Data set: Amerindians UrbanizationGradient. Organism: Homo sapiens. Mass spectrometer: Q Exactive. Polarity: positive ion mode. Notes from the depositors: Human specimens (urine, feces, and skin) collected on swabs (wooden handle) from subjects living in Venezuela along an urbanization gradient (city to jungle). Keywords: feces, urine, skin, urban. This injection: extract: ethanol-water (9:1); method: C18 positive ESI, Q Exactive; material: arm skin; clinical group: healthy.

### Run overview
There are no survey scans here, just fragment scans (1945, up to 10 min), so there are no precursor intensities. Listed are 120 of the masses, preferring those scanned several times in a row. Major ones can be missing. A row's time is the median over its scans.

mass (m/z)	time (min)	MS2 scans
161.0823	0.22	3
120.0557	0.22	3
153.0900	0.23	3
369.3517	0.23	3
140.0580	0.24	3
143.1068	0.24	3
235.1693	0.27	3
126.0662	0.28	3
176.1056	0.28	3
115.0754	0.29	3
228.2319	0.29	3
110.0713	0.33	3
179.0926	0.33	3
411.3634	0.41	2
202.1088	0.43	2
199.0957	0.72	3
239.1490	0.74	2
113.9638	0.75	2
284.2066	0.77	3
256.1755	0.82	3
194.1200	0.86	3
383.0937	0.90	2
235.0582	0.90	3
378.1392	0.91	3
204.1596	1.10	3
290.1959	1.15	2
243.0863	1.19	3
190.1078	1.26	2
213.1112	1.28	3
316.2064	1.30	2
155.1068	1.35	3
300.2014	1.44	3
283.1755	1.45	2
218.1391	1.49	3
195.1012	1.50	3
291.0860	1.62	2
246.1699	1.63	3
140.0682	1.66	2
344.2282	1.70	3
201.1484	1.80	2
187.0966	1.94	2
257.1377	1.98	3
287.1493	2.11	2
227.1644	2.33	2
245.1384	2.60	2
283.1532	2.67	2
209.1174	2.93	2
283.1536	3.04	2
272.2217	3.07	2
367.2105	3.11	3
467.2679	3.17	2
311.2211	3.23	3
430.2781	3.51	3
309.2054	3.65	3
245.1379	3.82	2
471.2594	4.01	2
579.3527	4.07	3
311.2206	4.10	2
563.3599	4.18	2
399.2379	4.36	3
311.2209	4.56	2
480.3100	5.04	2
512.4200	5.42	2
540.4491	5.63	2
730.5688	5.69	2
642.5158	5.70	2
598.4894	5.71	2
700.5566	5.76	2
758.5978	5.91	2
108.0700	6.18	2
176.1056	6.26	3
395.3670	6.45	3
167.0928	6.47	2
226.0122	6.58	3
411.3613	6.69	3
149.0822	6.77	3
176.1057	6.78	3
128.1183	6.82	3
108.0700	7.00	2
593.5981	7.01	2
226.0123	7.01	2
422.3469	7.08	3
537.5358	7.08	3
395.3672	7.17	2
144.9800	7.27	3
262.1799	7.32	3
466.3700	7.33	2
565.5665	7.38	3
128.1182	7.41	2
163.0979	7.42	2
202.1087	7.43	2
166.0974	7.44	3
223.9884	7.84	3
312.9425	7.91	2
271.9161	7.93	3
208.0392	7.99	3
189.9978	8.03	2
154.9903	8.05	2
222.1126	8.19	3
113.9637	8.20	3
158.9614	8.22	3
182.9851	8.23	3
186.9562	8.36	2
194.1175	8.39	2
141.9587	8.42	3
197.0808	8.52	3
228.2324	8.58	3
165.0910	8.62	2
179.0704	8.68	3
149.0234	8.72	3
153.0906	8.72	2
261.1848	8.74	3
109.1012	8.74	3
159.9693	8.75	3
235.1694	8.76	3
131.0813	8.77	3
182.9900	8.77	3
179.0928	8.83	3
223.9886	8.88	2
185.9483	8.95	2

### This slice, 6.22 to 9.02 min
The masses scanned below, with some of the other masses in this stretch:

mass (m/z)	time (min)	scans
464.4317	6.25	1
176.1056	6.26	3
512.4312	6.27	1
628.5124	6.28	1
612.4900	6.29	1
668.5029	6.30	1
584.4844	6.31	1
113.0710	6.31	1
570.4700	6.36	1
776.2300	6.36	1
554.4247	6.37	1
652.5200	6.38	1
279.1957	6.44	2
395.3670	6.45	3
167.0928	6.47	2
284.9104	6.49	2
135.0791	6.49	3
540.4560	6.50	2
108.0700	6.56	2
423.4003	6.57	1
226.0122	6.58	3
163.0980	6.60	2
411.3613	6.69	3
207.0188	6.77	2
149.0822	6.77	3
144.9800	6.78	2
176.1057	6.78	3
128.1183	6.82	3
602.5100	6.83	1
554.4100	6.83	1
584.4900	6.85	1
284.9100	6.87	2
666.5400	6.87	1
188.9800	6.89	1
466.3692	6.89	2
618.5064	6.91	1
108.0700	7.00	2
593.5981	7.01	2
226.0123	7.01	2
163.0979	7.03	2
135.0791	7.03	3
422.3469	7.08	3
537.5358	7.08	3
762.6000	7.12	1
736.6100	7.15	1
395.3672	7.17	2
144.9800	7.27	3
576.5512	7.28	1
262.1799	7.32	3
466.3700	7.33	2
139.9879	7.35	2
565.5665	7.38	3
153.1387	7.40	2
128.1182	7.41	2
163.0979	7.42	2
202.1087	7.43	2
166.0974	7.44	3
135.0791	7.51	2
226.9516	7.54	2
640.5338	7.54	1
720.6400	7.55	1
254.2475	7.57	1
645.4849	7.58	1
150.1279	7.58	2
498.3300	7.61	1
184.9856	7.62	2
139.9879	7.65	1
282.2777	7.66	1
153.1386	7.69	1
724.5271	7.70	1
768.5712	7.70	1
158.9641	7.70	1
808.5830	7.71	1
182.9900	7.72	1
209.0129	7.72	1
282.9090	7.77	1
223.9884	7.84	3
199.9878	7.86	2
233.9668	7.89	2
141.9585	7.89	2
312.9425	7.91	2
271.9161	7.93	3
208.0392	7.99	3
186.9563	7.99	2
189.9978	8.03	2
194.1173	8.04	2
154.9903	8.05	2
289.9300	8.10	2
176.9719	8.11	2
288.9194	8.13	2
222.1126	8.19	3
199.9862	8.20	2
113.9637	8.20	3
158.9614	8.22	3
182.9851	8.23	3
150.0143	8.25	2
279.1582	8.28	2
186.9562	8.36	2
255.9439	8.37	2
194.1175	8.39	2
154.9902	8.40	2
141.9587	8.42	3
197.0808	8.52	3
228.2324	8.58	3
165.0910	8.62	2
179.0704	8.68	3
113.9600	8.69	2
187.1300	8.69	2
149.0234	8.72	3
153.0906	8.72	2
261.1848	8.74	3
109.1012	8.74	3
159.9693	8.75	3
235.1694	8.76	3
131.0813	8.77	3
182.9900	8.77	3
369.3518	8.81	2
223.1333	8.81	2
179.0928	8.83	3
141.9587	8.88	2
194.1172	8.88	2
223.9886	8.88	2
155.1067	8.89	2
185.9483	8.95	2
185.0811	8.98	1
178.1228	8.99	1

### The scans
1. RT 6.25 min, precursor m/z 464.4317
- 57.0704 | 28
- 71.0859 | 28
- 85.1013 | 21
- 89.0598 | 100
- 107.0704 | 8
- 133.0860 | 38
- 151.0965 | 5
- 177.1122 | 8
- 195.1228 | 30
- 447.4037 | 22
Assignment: [M+NH4]+ of C26H54O5; a weak lead is 2-[2-[2-(2-octadecoxyethoxy)ethoxy]ethoxy]ethanol, CCCCCCCCCCCCCCCCCCOCCOCCOCCOCCO or something close to it. Class: Organooxygen compounds.
Assigned peaks:
  57.0704 C4H9+
  71.0859 C5H11+
  85.1013 C6H13+
  107.0704 C4H11O3+
  151.0965 C6H15O4+
  195.1228 C8H19O5+
  447.4037 C26H55O5+ (loss of NH3)

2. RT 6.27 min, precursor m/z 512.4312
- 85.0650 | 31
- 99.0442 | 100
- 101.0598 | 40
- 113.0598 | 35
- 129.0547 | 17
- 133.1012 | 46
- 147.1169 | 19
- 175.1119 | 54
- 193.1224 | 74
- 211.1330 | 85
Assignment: C30H58NO5+; most likely C30H54O5 as [M+NH4]+. No structure assigned.
Assigned peaks:
  85.0650 C5H9O+
  99.0442 C5H7O2+
  101.0598 C5H9O2+
  113.0598 C6H9O2+
  129.0547 C6H9O3+
  133.1012 C10H13+
  147.1169 C11H15+
  175.1119 C12H15O+
  193.1224 C12H17O2+
  211.1330 C12H19O3+

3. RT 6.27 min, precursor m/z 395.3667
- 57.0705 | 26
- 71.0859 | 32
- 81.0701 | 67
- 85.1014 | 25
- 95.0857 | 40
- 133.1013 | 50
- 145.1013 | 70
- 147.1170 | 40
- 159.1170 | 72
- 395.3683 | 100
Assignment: C29H47+; most likely C29H50O2 as [M+H-2H2O]+. No structure assigned. Class: Steroids and steroid derivatives.
Assigned peaks:
  57.0705 C4H9+
  71.0859 C5H11+
  81.0701 C6H9+
  85.1014 C6H13+
  95.0857 C7H11+
  133.1013 C10H13+
  145.1013 C11H13+
  147.1170 C11H15+
  159.1170 C12H15+
  395.3683 precursor

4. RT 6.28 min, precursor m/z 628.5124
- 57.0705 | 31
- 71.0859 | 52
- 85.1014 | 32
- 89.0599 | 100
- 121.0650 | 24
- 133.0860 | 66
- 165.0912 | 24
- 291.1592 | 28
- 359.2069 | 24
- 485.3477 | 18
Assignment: Best ion formula, uncertain: C36H70NO7+. A better scan would help confirm this.
Assigned peaks:
  57.0705 C4H9+
  71.0859 C5H11+
  85.1014 C6H13+
  121.0650 C8H9O+
  165.0912 C10H13O2+
  291.1592 C17H23O4+
  359.2069 C18H31O7+
  485.3477 C27H49O7+ (loss of C9H21N)
Structure candidates for C36H66O7 [M+NH4]+, most likely first:
  CCCCCCCCCCCCCCCCCCc1ccc(OCCOCCOCCOCCOCCOCCO)cc1 20%
  not listed 80%

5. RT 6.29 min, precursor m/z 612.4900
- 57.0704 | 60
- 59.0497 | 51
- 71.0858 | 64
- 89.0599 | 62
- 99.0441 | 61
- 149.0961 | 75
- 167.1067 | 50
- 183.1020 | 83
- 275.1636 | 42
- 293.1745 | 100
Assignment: By mass alone: 89.0599 C4H9O2+, 71.0858 C5H11+, 59.0497 C3H7O+, 57.0704 C4H9+. Often a marker: 89.0599 (polyethylene glycol unit); isomers are possible.

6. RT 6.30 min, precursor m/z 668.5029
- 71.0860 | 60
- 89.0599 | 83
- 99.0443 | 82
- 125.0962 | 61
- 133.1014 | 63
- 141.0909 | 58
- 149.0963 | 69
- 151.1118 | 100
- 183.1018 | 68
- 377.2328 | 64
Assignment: By mass alone: 149.0963 C10H13O+, 133.1014 C10H13+, 99.0443 C5H7O2+, 89.0599 C4H9O2+, 71.0860 C5H11+. Often a marker: 89.0599 (polyethylene glycol unit); isomers are possible.

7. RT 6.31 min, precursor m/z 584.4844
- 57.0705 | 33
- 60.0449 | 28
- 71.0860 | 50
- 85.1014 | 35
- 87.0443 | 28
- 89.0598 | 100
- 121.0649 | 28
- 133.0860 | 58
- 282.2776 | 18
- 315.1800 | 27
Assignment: By mass alone: 89.0598 C4H9O2+, 87.0443 C4H7O2+, 85.1014 C6H13+, 71.0860 C5H11+, 60.0449 C2H6NO+, 57.0705 C4H9+. Often a marker: 89.0598 (polyethylene glycol unit); isomers are possible.

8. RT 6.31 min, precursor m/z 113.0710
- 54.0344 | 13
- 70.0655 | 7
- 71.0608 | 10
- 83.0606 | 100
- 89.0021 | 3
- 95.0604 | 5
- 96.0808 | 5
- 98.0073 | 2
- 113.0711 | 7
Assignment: C5H9N2O+; most likely C5H8N2O as [M+H]+. No structure assigned.
Assigned peaks:
  54.0344 C3H4N+ (loss of C2H5NO)
  70.0655 C4H8N+ (loss of HNCO)
  71.0608 C3H7N2+ (loss of C2H2O)
  83.0606 C4H7N2+ (loss of CH2O)
  95.0604 C5H7N2+ (loss of H2O)
  113.0711 precursor

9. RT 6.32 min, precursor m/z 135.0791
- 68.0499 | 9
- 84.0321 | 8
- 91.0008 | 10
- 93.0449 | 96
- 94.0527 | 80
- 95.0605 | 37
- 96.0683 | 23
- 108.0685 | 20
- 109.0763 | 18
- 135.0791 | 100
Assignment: Precursor loses HCN to 108.0685. By mass alone: 95.0605 C5H7N2+, 93.0449 C5H5N2+, 68.0499 C4H6N+.

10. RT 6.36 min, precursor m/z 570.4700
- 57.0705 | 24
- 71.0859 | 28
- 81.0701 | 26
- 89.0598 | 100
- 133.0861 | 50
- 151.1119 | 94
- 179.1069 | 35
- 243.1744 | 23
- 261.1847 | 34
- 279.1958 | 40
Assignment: By mass alone: 89.0598 C4H9O2+, 81.0701 C6H9+, 71.0859 C5H11+, 57.0705 C4H9+. Often a marker: 89.0598 (polyethylene glycol unit); isomers are possible.

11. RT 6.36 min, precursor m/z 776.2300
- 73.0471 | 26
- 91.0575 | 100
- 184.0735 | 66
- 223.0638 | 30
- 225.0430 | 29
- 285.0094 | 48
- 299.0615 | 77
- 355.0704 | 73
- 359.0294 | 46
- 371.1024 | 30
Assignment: Likely siloxane background ion.

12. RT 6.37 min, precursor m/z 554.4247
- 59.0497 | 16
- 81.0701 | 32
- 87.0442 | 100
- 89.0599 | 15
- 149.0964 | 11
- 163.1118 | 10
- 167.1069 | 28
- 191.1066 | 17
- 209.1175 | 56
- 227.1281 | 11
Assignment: C28H60NO9+; most likely C28H56O9 as [M+NH4]+. No structure assigned. A better scan would help confirm this.
Assigned peaks:
  59.0497 C3H7O+
  81.0701 C6H9+
  87.0442 C4H7O2+
  89.0599 C4H9O2+
  149.0964 C10H13O+
  163.1118 C11H15O+
  167.1069 C10H15O2+
  191.1066 C12H15O2+
  209.1175 C12H17O3+
  227.1281 C12H19O4+
Structure candidates for C28H56O9 [M+NH4]+, most likely first:
  CCCCCCCCCCCCCC(=O)OCCOCCOCCOCCOCCOCCOCCO 21%
  not listed 79%

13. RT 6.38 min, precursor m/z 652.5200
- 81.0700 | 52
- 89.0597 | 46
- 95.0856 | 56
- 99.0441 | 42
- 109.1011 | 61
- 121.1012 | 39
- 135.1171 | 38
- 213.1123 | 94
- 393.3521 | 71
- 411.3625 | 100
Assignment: By mass alone: 135.1171 C10H15+, 109.1011 C8H13+, 95.0856 C7H11+, 89.0597 C4H9O2+, 81.0700 C6H9+. Often a marker: 89.0597 (polyethylene glycol unit); isomers are possible.

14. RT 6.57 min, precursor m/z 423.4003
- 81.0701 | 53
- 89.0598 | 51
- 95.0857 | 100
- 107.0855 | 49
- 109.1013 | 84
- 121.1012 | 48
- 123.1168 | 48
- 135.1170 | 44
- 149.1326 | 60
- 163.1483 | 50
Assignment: Ion formula C31H51+; adduct and structure open.
Assigned peaks:
  81.0701 C6H9+
  95.0857 C7H11+
  107.0855 C8H11+
  109.1013 C8H13+
  123.1168 C9H15+
  135.1170 C10H15+
  149.1326 C11H17+
  163.1483 C12H19+

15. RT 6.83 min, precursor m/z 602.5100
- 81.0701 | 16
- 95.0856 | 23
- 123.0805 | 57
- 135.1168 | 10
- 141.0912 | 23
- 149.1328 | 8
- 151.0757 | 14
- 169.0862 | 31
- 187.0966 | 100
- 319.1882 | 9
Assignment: C38H68NO4+; most likely C38H64O4 as [M+NH4]+. No structure assigned.
Assigned peaks:
  81.0701 C6H9+
  95.0856 C7H11+
  135.1168 C10H15+
  141.0912 C8H13O2+
  149.1328 C11H17+
  151.0757 C9H11O2+
  169.0862 C9H13O3+
  187.0966 C9H15O4+

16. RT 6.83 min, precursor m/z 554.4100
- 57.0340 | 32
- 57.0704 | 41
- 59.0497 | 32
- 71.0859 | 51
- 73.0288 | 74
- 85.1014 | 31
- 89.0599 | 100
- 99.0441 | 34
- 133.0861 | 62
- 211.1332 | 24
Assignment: By mass alone: 89.0599 C4H9O2+, 85.1014 C6H13+, 73.0288 C3H5O2+, 71.0859 C5H11+, 59.0497 C3H7O+, 57.0704 C4H9+, 57.0340 C3H5O+. Often a marker: 89.0599 (polyethylene glycol unit); isomers are possible.

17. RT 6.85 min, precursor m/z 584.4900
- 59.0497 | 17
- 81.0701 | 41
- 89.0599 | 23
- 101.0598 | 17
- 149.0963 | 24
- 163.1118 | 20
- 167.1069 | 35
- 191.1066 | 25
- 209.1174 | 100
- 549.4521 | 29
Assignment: Precursor loses H2O + NH3 to 549.4521. By mass alone: 89.0599 C4H9O2+, 81.0701 C6H9+, 59.0497 C3H7O+. Often a marker: 89.0599 (polyethylene glycol unit); isomers are possible.

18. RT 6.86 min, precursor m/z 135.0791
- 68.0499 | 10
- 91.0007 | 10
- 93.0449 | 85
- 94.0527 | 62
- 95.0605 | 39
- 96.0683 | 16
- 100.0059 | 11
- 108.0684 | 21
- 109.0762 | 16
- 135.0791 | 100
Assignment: Precursor loses HCN to 108.0684. By mass alone: 95.0605 C5H7N2+, 93.0449 C5H5N2+, 68.0499 C4H6N+.

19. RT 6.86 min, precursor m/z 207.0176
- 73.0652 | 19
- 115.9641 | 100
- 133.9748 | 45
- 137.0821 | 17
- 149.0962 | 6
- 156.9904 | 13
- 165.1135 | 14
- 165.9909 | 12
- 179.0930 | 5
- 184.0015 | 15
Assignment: Likely inorganic or metal-containing ion. A better scan would help confirm this.

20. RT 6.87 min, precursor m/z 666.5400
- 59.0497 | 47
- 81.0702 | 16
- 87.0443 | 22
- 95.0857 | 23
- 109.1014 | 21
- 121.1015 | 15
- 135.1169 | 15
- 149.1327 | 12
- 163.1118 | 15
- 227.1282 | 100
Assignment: By mass alone: 149.1327 C11H17+, 135.1169 C10H15+, 109.1014 C8H13+, 95.0857 C7H11+, 87.0443 C4H7O2+, 81.0702 C6H9+, 59.0497 C3H7O+.

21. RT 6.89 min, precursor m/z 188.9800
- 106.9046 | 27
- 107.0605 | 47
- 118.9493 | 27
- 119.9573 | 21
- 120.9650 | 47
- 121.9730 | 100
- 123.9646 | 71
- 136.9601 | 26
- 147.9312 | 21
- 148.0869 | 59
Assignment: Likely inorganic or metal-containing ion.

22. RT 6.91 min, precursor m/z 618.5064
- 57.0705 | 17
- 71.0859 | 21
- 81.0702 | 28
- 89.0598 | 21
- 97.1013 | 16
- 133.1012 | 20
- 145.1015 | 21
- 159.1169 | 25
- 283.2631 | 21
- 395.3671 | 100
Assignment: C38H68NO5+; most likely C38H64O5 as [M+NH4]+. No structure assigned.
Assigned peaks:
  57.0705 C4H9+
  71.0859 C5H11+
  81.0702 C6H9+
  97.1013 C7H13+
  133.1012 C10H13+
  145.1015 C11H13+
  159.1169 C12H15+
  283.2631 C18H35O2+
  395.3671 C29H47+

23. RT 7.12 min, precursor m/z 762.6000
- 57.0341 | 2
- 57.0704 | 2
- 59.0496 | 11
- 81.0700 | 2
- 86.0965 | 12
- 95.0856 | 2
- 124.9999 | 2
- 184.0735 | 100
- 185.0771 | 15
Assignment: phosphatidylcholine; PC 34:0; C42H84NO8P; [M+H]+.
Assigned peaks:
  59.0496 C3H7O+
  86.0965 C5H12N+
  184.0735 C5H15NO4P+

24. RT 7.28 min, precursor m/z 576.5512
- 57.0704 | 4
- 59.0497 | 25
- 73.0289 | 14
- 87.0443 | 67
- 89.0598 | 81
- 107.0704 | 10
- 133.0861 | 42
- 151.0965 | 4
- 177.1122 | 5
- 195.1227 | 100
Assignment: By mass alone: 107.0704 C4H11O3+, 89.0598 C4H9O2+, 87.0443 C4H7O2+, 73.0289 C3H5O2+, 59.0497 C3H7O+. Often a marker: 89.0598 (polyethylene glycol unit); isomers are possible.

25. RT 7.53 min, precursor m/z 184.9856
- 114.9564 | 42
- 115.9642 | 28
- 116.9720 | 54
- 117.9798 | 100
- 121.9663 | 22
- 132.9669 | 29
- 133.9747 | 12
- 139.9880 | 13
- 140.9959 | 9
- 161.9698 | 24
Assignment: Likely inorganic or metal-containing ion.

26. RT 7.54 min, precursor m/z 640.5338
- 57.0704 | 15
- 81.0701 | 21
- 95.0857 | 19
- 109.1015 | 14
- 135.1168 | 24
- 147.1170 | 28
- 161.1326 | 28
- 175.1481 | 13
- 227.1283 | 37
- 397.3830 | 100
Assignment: C41H70NO4+; most likely C41H66O4 as [M+NH4]+. No structure assigned.
Assigned peaks:
  57.0704 C4H9+
  81.0701 C6H9+
  95.0857 C7H11+
  109.1015 C8H13+
  135.1168 C10H15+
  147.1170 C11H15+
  161.1326 C12H17+
  175.1481 C13H19+
  227.1283 C12H19O4+
  397.3830 C29H49+

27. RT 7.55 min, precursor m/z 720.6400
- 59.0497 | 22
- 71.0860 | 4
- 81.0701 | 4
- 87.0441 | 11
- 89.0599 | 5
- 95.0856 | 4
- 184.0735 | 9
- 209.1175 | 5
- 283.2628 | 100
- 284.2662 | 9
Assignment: [M+NH4]+ of C41H82O8; a weak lead is CCCCCCCCCCCCCCCC(=O)OCCOCCOCCOCCOCCOCCOCCCCCCCCCCCCC or something close to it.
Assigned peaks:
  59.0497 C3H7O+
  71.0860 C5H11+
  81.0701 C6H9+
  87.0441 C4H7O2+
  95.0856 C7H11+
  209.1175 C12H17O3+
  283.2628 C18H35O2+

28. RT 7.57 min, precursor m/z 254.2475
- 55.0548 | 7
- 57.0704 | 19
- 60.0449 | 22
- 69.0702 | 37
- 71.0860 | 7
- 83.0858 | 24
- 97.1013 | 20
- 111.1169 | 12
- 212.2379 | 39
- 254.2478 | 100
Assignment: C16H32NO+; most likely C16H31NO as [M+H]+. No structure assigned.
Assigned peaks:
  55.0548 C4H7+ (loss of C12H25NO)
  57.0704 C4H9+ (loss of C12H23NO)
  60.0449 C2H6NO+ (loss of C14H26)
  69.0702 C5H9+ (loss of C11H23NO)
  71.0860 C5H11+ (loss of C11H21NO)
  83.0858 C6H11+ (loss of C10H21NO)
  97.1013 C7H13+ (loss of C9H19NO)
  111.1169 C8H15+ (loss of C8H17NO)
  212.2379 C14H30N+ (loss of C2H2O)
  254.2478 precursor

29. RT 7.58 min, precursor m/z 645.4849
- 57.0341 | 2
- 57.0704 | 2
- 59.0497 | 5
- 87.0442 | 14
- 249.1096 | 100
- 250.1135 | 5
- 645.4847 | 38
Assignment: C41H66NaO4+; most likely C41H66O4 as [M+Na]+. No structure assigned. This ion alone may not settle the call.
Assigned peaks:
  59.0497 C3H7O+
  87.0442 C4H7O2+
  249.1096 C12H18NaO4+
  645.4847 precursor

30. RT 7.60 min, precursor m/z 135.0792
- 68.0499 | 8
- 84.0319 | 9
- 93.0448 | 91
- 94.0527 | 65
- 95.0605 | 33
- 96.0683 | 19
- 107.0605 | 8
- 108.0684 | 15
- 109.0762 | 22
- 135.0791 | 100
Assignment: Precursor loses HCN to 108.0684. By mass alone: 107.0605 C6H7N2+, 95.0605 C5H7N2+, 93.0448 C5H5N2+, 68.0499 C4H6N+.

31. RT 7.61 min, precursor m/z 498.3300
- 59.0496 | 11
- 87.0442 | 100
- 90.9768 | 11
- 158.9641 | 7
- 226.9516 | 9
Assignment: C23H48NO10+; most likely C23H44O10 as [M+NH4]+. No structure assigned.
Assigned peaks:
  59.0496 C3H7O+
  87.0442 C4H7O2+
Structure candidates for C23H44O10 [M+NH4]+, most likely first:
  CC(=O)OCCOCC(C)OCC(C)OCC(C)OCC(C)OCC(C)OCCOC(C)=O (in silico) 6%
  CC(COC(C)COC(C)COC(C)COC(C)COC(C)COC(C)COC=O)OC=O (in silico) 5%
  not listed 89%

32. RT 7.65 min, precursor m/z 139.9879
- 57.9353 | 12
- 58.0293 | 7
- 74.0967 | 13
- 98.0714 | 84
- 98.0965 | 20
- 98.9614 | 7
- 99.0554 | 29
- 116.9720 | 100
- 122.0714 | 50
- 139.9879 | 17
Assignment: Likely inorganic or metal-containing ion. A better scan would help confirm this.

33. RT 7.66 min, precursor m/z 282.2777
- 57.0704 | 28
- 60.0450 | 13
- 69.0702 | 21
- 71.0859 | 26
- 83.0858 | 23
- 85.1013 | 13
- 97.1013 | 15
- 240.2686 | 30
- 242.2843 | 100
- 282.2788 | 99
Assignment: Best ion formula, uncertain: C18H36NO+.
Assigned peaks:
  57.0704 C4H9+
  60.0450 C2H6NO+
  69.0702 C5H9+
  71.0859 C5H11+
  83.0858 C6H11+ (loss of C12H25NO)
  85.1013 C6H13+ (loss of C12H23NO)
  97.1013 C7H13+ (loss of C11H23NO)
  240.2686 C16H34N+ (loss of C2H2O)
  282.2788 precursor
Structure candidates for C18H37NO2 [M+H-H2O]+, most likely first:
  N-[(2S,3R)-3-hydroxyhexadecan-2-yl]acetamide, CCCCCCCCCCCCCC(O)C(C)NC(C)=O 13%
  N-(16-hydroxyhexadecyl)acetamide, CC(=O)NCCCCCCCCCCCCCCCCO 5%
  N-(1-hydroxyhexadecan-2-yl)acetamide, CCCCCCCCCCCCCCC(CO)NC(C)=O 3%
  not listed 79%

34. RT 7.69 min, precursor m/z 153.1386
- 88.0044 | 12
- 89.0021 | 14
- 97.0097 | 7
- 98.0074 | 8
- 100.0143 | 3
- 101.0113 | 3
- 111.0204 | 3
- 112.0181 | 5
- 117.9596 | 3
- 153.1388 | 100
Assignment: Best ion formula, uncertain: C9H17N2+. A better scan would help confirm this.

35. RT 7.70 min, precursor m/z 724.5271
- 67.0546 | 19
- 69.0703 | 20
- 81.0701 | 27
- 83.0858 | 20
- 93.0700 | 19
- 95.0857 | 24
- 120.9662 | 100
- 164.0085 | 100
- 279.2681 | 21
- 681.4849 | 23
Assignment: Best ion formula, uncertain: C41H75NO7P+. Class: Glycerophospholipids. A better scan would help confirm this.
Assigned peaks:
  67.0546 C5H7+
  69.0703 C5H9+
  81.0701 C6H9+
  83.0858 C6H11+
  93.0700 C7H9+
  95.0857 C7H11+
  279.2681 C19H35O+
  681.4849 C39H70O7P+ (loss of C2H5N)

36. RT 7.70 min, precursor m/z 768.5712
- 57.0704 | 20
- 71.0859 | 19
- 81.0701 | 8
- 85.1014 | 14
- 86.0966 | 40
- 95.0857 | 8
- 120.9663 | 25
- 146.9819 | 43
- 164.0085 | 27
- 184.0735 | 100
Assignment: By mass alone: 95.0857 C7H11+, 86.0966 C5H12N+, 85.1014 C6H13+, 81.0701 C6H9+, 71.0859 C5H11+, 57.0704 C4H9+.

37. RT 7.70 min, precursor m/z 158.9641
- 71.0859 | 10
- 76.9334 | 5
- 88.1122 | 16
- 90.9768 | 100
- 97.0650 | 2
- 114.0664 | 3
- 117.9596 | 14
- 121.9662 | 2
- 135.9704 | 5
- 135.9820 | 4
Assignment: Likely salt cluster ion.

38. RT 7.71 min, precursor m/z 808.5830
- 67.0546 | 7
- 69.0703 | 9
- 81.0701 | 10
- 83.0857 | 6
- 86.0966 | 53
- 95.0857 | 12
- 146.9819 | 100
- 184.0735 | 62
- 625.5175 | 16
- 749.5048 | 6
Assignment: C44H84NNaO8P+; most likely C44H84NO8P as [M+Na]+. No structure assigned. Class: Glycerophospholipids.
Assigned peaks:
  67.0546 C5H7+
  69.0703 C5H9+
  81.0701 C6H9+
  83.0857 C6H11+
  86.0966 C5H12N+
  95.0857 C7H11+
  146.9819 C2H5NaO4P+

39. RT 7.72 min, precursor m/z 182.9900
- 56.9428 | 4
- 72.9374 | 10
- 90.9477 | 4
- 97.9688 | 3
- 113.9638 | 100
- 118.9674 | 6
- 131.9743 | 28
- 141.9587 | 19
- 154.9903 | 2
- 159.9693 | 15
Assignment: Likely inorganic or metal-containing ion.

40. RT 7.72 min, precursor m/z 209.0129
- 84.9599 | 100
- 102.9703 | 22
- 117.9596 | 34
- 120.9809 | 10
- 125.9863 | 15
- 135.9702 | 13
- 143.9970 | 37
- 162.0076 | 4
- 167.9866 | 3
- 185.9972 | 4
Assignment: Likely inorganic or metal-containing ion.

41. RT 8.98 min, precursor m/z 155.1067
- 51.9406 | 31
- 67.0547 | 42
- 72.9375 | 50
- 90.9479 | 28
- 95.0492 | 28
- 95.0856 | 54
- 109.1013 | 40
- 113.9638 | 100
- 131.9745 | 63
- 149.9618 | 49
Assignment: C9H15O2+; most likely C9H14O2 as [M+H]+. No structure assigned. Some main peaks are unassigned, so the spectrum may be mixed.

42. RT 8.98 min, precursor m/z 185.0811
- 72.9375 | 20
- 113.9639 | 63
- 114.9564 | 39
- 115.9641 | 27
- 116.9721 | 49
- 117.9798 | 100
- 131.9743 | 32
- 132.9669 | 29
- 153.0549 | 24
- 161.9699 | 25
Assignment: C9H13O4+; most likely C9H12O4 as [M+H]+. No structure assigned. Some main peaks are unassigned, so the spectrum may be mixed.

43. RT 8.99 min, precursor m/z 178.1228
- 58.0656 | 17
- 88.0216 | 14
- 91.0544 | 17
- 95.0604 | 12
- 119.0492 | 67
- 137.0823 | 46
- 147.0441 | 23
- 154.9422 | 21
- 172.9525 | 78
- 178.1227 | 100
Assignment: Best ion formula, uncertain: C11H16NO+. This ion alone may not settle the call.

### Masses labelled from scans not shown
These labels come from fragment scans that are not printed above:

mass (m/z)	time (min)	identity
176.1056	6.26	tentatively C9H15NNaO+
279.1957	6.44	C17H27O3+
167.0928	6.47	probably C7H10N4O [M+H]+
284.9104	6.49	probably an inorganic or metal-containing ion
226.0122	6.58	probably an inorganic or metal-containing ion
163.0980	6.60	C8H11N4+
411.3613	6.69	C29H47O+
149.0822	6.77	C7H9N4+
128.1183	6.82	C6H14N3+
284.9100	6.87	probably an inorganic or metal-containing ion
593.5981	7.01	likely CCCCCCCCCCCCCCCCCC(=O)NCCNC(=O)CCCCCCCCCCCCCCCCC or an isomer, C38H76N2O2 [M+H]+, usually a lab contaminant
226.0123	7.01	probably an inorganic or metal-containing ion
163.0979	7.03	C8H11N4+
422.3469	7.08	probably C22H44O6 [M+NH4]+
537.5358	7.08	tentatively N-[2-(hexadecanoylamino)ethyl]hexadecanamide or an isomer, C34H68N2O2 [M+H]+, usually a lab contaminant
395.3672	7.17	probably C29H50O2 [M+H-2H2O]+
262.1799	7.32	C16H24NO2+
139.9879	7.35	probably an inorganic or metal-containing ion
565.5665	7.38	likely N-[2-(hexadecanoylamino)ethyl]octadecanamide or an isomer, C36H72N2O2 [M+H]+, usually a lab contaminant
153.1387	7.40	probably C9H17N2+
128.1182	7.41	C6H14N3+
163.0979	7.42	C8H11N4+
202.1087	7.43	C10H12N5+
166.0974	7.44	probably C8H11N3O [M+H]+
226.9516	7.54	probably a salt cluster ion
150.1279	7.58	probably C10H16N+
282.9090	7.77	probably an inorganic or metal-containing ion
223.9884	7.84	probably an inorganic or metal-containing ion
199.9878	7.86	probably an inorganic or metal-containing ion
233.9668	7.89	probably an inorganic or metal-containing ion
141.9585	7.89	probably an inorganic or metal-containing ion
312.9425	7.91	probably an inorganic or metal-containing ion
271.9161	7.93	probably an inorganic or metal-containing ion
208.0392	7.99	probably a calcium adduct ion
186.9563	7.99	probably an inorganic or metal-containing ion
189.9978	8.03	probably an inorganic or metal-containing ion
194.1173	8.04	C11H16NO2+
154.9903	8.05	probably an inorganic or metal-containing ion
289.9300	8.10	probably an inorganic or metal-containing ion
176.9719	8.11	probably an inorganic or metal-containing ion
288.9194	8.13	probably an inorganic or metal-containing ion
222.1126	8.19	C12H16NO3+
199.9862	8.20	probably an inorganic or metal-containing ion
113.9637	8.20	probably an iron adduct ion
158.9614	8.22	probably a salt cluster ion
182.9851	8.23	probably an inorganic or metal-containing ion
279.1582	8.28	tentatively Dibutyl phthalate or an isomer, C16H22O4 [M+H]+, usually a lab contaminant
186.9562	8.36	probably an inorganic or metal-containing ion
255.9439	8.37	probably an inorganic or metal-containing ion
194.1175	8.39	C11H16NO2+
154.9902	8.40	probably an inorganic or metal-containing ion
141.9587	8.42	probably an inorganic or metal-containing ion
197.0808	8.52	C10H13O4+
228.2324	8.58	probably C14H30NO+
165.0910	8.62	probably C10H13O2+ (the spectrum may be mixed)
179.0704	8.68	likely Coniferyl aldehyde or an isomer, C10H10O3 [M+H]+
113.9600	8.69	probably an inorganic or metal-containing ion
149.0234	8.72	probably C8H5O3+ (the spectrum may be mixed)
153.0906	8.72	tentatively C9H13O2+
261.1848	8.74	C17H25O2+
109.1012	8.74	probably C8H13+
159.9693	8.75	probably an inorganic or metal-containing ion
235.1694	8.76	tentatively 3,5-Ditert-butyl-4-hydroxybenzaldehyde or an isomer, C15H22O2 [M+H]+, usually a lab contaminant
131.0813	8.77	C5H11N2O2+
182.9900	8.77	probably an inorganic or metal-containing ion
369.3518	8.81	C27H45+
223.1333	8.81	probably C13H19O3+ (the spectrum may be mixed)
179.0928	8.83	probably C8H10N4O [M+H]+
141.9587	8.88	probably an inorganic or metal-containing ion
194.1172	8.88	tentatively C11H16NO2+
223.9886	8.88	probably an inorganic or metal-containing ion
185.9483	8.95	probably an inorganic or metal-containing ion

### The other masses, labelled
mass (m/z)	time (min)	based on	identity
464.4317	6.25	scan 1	tentatively 2-[2-[2-(2-octadecoxyethoxy)ethoxy]ethoxy]ethanol or an isomer, C26H54O5 [M+NH4]+, usually a lab contaminant
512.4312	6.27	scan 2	probably C30H54O5 [M+NH4]+
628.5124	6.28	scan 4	tentatively C36H70NO7+
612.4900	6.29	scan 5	unknown
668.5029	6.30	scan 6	unknown
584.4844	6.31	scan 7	unknown
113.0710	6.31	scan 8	probably C5H8N2O [M+H]+
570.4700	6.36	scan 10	unknown
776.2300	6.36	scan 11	probably a siloxane background ion
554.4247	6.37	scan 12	probably C28H56O9 [M+NH4]+
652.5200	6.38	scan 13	unknown
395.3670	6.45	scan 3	probably C29H50O2 [M+H-2H2O]+
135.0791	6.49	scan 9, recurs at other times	unknown (perhaps background, or a peak's tail)
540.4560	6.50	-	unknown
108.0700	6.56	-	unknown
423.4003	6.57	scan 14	C31H51+
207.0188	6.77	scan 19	probably an inorganic or metal-containing ion
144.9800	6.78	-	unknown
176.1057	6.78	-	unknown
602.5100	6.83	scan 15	probably C38H64O4 [M+NH4]+
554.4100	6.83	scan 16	unknown
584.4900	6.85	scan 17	unknown
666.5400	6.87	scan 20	unknown
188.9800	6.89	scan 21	probably an inorganic or metal-containing ion
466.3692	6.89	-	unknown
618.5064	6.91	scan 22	probably C38H64O5 [M+NH4]+
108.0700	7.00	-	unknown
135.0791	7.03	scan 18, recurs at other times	unknown (perhaps background, or a peak's tail)
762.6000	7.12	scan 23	PC 34:0, C42H84NO8P [M+H]+
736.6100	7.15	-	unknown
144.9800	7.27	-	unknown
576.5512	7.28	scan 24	unknown
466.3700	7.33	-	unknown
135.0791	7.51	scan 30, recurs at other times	unknown (perhaps background, or a peak's tail)
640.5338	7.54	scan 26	probably C41H66O4 [M+NH4]+
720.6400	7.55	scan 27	tentatively CCCCCCCCCCCCCCCC(=O)OCCOCCOCCOCCOCCOCCOCCCCCCCCCCCCC or an isomer, C41H82O8 [M+NH4]+, usually a lab contaminant
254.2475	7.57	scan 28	probably C16H31NO [M+H]+
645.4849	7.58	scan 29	probably C41H66O4 [M+Na]+
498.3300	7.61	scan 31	probably C23H44O10 [M+NH4]+
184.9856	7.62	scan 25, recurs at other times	probably an inorganic or metal-containing ion (perhaps background, or a peak's tail)
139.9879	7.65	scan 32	probably an inorganic or metal-containing ion
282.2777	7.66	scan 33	tentatively C18H36NO+
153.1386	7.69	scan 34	tentatively C9H17N2+
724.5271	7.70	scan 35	tentatively C41H75NO7P+
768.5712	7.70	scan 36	unknown
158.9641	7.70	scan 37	probably a salt cluster ion
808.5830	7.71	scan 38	probably C44H84NO8P [M+Na]+
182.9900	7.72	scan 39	probably an inorganic or metal-containing ion
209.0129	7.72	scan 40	probably an inorganic or metal-containing ion
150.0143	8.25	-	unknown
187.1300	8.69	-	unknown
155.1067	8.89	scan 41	probably C9H14O2 [M+H]+ (the spectrum may be mixed)
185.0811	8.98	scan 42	probably C9H12O4 [M+H]+ (the spectrum may be mixed)
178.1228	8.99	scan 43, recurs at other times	tentatively C11H16NO+ (perhaps background, or a peak's tail)